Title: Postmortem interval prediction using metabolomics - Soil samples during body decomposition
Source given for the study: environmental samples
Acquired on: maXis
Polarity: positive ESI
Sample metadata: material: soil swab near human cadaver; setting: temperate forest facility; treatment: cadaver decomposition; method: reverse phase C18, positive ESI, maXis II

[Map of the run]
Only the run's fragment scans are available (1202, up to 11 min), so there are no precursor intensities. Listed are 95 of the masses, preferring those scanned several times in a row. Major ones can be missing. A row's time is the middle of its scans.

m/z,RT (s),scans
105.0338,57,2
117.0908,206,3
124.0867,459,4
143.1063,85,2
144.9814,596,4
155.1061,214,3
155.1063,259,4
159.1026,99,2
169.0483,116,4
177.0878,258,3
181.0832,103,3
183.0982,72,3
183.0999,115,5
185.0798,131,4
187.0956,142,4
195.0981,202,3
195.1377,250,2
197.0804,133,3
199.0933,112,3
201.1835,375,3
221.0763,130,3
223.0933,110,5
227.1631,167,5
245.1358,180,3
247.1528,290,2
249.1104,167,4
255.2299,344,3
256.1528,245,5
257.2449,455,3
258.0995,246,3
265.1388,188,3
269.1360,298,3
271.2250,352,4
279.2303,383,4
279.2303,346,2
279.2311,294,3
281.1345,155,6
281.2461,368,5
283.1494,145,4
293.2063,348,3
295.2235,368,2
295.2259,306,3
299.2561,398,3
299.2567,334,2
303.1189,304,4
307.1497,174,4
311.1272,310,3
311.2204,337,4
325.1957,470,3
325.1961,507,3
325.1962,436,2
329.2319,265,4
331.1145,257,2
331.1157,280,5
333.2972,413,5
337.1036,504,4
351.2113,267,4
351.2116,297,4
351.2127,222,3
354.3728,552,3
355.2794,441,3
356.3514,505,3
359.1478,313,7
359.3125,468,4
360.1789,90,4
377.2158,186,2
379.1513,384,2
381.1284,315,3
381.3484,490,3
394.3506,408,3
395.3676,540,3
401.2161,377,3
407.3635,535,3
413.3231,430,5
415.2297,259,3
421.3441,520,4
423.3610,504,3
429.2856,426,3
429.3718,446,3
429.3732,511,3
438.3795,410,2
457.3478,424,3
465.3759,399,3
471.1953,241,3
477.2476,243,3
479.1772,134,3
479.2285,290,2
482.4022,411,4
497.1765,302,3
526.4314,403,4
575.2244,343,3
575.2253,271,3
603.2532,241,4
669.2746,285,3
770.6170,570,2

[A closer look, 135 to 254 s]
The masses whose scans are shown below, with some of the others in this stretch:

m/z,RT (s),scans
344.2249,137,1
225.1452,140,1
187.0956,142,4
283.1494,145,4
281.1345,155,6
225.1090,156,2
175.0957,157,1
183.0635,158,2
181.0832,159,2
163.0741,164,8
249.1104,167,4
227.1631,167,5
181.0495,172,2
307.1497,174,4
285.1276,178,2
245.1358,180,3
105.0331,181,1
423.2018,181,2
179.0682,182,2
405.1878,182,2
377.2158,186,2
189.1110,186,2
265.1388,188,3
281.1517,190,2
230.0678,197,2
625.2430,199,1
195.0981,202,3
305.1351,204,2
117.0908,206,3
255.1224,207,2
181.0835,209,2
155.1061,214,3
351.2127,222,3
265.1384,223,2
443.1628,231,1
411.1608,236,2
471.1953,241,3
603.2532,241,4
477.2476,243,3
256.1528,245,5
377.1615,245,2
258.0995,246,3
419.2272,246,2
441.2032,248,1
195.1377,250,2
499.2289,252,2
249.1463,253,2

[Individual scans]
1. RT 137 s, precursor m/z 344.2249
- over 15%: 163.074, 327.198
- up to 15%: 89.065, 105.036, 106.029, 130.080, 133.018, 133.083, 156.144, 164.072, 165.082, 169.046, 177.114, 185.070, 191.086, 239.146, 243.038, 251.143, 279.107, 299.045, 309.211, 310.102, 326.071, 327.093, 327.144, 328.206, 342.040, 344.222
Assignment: heptaethylene glycol, OCCOCCOCCOCCOCCOCCOCCO; C14H30O8, [M+NH4]+. No standard was run. Confidence 0.91.
Peaks: m/z 163.074 C10H11O2+; m/z 164.072 C9H10NO2+; m/z 177.114 C8H17O4+ (*CCOCCOCCOCCO); m/z 239.146 C10H23O6+ (*OCCOCCOCCOCCOCCO); m/z 327.198 C14H31O8+ loss of NH3
Candidates for C14H30O8 [M+NH4]+, with the chance of each: heptaethylene glycol, OCCOCCOCCOCCOCCOCCOCCO (0.91); none of these (0.09)

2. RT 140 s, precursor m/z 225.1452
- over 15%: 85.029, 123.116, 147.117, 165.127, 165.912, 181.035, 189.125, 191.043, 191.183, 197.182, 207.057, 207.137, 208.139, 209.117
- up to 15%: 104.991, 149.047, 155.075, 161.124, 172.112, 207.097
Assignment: Tentative composition C13H21O3+. This scan alone may not settle the call. Confidence 0.88.
Peaks: m/z 85.029 C4H5O2+; m/z 123.116 C9H15+; m/z 147.117 C11H15+ loss of C2H6O3; m/z 165.127 C11H17O+ loss of C2H4O2; m/z 207.137 C13H19O2+ loss of H2O; m/z 209.117 C12H17O3+ loss of CH4

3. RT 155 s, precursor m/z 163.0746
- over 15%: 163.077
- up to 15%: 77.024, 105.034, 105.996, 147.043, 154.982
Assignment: The ion is C10H11O2+. Possibly formed in the source. Confidence 0.95.
Peaks: m/z 105.034 C7H5O+ loss of C3H6O; m/z 147.043 C9H7O2+ loss of CH4; m/z 163.077 precursor

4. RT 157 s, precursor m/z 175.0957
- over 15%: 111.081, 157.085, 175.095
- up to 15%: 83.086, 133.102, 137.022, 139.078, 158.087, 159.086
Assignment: C8H14O4, [M+H]+: Suberic acid or an isomer (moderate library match). O=C(O)CCCCCCC(=O)O Lipid shorthand: FA 8:1;O2.
Peaks: m/z 83.086 C6H11+ loss of C2H4O4; m/z 111.081 C7H11O+ loss of CH2O2 + H2O; m/z 157.085 C8H13O3+ loss of H2O; m/z 175.095 precursor

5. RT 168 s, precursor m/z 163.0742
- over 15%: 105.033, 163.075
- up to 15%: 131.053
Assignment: The ion is C10H11O2+. Confidence 0.99.
Peaks: m/z 105.033 C7H5O+ loss of C3H6O; m/z 163.075 precursor

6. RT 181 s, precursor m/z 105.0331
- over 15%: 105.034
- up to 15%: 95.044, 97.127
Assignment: Tentative composition C7H5O+. Possibly formed in the source.

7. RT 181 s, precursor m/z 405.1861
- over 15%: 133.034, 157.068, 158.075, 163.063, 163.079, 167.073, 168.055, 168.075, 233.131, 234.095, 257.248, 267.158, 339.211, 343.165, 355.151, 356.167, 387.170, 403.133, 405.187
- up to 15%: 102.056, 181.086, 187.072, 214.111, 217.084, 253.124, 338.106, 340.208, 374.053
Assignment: Tentative composition C22H29O7+. This scan alone may not settle the call. Much of the strong signal is not assigned to this ion.

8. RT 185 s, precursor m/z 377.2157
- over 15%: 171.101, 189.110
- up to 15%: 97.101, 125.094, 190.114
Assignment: The ion is C18H33O8+. Confidence 1.00.
Peaks: m/z 171.101 C9H15O3+; m/z 189.110 C9H17O4+

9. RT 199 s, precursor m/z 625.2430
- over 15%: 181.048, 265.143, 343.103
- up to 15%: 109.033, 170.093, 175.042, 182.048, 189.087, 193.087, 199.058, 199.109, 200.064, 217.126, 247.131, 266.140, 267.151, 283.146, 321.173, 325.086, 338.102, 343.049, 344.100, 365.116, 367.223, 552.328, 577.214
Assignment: Tentatively COc1cc(C(=O)OCC2OC(OC3CC4(C)COC(C)(C3)C4(O)C=CC(C)=CC(=O)O)C(O)C(O)C2O)cc(OC)c1O or a related isomer (C30H40O14, [M+H]+). Confidence 0.59.
Peaks: m/z 181.048 C9H9O4+; m/z 199.058 C9H11O5+; m/z 265.143 C15H21O4+; m/z 325.086 C22H13O3+; m/z 343.103 C15H19O9+

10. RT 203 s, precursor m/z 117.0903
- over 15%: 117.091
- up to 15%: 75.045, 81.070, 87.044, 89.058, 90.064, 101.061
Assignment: Ion C6H13O2+, likely [M+H]+ of C6H12O2; structure open. Confidence 0.94.
Peaks: m/z 75.045 C3H7O2+ loss of C3H6; m/z 81.070 C6H9+ loss of 2 H2O; m/z 87.044 C4H7O2+ loss of C2H6; m/z 89.058 C4H9O2+ loss of C2H4; m/z 101.061 C5H9O2+ loss of CH4; m/z 117.091 precursor
Candidates for C6H12O2 [M+H]+, with the chance of each: hexanoate, CCCCCC(=O)O (0.37); 4-Methylvaleric acid, CC(C)CCC(=O)O (0.07); 2-Methylvaleric Acid, CCCC(C)C(=O)O (0.04); 2,2-dimethylbutyric acid, CCC(C)(C)C(=O)O (0.03); 2-ethylbutyric acid, CCC(CC)C(=O)O (0.03); none of these (0.46)

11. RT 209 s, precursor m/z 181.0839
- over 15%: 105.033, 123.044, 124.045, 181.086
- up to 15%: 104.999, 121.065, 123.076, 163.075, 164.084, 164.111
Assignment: Ion C10H13O3+, likely [M+H]+ of C10H12O3; structure open. Confidence 0.92.
Peaks: m/z 105.033 C7H5O+ loss of C3H8O2; m/z 121.065 C8H9O+ loss of C2H4O2; m/z 123.044 C7H7O2+ loss of C3H6O; m/z 163.075 C10H11O2+ loss of H2O; m/z 181.086 precursor
Candidates for C10H12O3 [M+H]+, with the chance of each: 3-hydroxypropyl benzoate, O=C(OCCCO)c1ccccc1 (0.07); 2-hydroxypropyl benzoate, CC(O)COC(=O)c1ccccc1 (0.07); 1-hydroxypropan-2-yl benzoate, CC(CO)OC(=O)c1ccccc1 (0.03); none of these (0.83)

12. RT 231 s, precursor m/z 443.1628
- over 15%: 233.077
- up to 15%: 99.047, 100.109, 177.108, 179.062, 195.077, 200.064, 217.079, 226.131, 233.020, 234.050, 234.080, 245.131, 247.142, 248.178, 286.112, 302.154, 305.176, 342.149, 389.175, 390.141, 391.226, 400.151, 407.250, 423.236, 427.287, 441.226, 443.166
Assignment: Tentatively 2-(2-Hydroxyethoxy)ethyl benzoate, O=C(OCCOCCO)c1ccccc1 (C11H14O4, [2M+Na]+). This ion alone may not settle the call. Confidence 0.70.
Peaks: m/z 195.077 C12H12NaO+; m/z 233.077 C11H14NaO4+; m/z 305.176 C18H25O4+; m/z 443.166 precursor

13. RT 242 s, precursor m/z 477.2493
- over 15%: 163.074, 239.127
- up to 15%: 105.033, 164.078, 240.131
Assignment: The ion is C26H37O8+. Confidence 0.99.
Peaks: m/z 105.033 C7H5O+; m/z 163.074 C10H11O2+; m/z 239.127 C13H19O4+

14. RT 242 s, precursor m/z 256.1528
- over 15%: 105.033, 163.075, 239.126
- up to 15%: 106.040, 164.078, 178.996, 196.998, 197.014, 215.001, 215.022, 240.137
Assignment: Ion C13H22NO4+, likely [M+NH4]+ of C13H18O4; structure open. Confidence 0.98.
Peaks: m/z 105.033 C7H5O+; m/z 163.075 C10H11O2+; m/z 239.126 C13H19O4+ loss of NH3

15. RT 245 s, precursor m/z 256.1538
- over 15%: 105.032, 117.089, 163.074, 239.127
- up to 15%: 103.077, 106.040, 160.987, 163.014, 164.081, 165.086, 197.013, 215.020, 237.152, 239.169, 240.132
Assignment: Ion C13H22NO4+, likely [M+NH4]+ of C13H18O4; structure open. Confidence 0.96.
Peaks: m/z 105.032 C7H5O+; m/z 117.089 C6H13O2+; m/z 163.074 C10H11O2+; m/z 239.127 C13H19O4+ loss of NH3
Candidates for C13H18O4 [M+NH4]+, with the chance of each: 1-(2-hydroxypropoxy)propan-2-yl benzoate, CC(O)COCC(C)OC(=O)c1ccccc1 (0.28); 1-(1-hydroxypropan-2-yloxy)propan-2-yl benzoate, CC(CO)OCC(C)OC(=O)c1ccccc1 (0.09); 2-(2-hydroxypropoxy)propyl benzoate, CC(O)COC(C)COC(=O)c1ccccc1 (0.07); 2-(1-hydroxypropan-2-yloxy)propyl benzoate, CC(CO)OC(C)COC(=O)c1ccccc1 (0.03); none of these (0.53)

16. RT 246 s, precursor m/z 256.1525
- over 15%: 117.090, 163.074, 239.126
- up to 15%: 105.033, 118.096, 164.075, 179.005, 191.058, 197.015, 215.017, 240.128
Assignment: Ion C13H22NO4+, likely [M+NH4]+ of C13H18O4; structure open. Confidence 0.99.
Peaks: m/z 105.033 C7H5O+; m/z 117.090 C6H13O2+; m/z 163.074 C10H11O2+; m/z 239.126 C13H19O4+ loss of NH3

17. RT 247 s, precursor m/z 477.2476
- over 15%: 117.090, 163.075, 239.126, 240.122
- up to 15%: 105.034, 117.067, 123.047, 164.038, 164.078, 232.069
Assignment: Comes out with scan 14, and together they fit one molecule, C13H18O4, as [M+NH4]+ there and [2M+H]+ here. So this ion is probably C26H37O8+.
Peaks: m/z 105.034 C7H5O+; m/z 117.090 C6H13O2+; m/z 163.075 C10H11O2+; m/z 239.126 C13H19O4+

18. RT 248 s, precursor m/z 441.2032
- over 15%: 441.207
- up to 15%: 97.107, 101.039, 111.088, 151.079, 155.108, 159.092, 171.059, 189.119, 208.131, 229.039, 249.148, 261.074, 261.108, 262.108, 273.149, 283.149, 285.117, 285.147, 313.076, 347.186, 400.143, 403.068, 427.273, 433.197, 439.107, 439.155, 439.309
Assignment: Tentative composition C20H34NaO9+. This ion alone may not settle the call.

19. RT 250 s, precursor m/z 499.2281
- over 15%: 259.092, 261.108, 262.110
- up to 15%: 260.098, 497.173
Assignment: The ion is C26H36NaO8+. Confidence 0.94.
Peaks: m/z 259.092 C13H16NaO4+; m/z 261.108 C13H18NaO4+

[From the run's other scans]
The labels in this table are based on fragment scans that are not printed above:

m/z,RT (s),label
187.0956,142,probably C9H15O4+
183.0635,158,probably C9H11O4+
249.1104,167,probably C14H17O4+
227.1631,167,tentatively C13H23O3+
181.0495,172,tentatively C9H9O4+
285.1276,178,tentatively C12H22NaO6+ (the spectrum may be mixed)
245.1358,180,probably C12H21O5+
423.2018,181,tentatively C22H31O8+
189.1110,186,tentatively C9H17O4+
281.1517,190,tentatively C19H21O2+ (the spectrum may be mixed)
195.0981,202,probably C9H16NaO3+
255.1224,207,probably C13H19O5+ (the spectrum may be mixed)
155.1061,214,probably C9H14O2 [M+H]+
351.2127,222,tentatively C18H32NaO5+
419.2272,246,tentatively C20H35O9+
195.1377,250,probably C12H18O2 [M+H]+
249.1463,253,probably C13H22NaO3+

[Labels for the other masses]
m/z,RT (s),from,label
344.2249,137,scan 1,"heptaethylene glycol, C14H30O8 [M+NH4]+, usually a lab contaminant"
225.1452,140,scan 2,tentatively C13H21O3+
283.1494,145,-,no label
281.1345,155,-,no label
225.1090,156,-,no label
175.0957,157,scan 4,"tentatively Suberic acid or an isomer, C8H14O4 [M+H]+"
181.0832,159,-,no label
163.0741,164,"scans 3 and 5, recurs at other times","C10H11O2+ (perhaps background, or a peak's tail)"
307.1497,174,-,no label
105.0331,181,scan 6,tentatively C7H5O+
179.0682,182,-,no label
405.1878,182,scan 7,tentatively C22H29O7+ (the spectrum may be mixed)
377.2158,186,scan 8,C18H33O8+
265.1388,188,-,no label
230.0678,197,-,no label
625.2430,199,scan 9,"tentatively COc1cc(C(=O)OCC2OC(OC3CC4(C)COC(C)(C3)C4(O)C=CC(C)=CC(=O)O)C(O)C(O)C2O)cc(OC)c1O or an isomer, C30H40O14 [M+H]+"
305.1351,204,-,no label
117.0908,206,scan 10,probably C6H12O2 [M+H]+
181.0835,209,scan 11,probably C10H12O3 [M+H]+
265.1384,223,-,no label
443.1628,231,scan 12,"tentatively 2-(2-Hydroxyethoxy)ethyl benzoate, C11H14O4 [2M+Na]+, usually a lab contaminant"
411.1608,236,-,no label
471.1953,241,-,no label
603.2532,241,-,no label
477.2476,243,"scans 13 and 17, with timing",probably [2M+H]+ of the molecule that gives 256.1528 (C13H18O4)
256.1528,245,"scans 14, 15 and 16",probably C13H18O4 [M+NH4]+
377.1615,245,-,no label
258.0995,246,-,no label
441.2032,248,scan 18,tentatively C20H34NaO9+
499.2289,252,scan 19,C26H36NaO8+

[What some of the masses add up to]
- At 245 s, 2 masses probably come from one molecule, C13H18O4: 256.1528 [M+NH4]+ and 477.2476 [2M+H]+.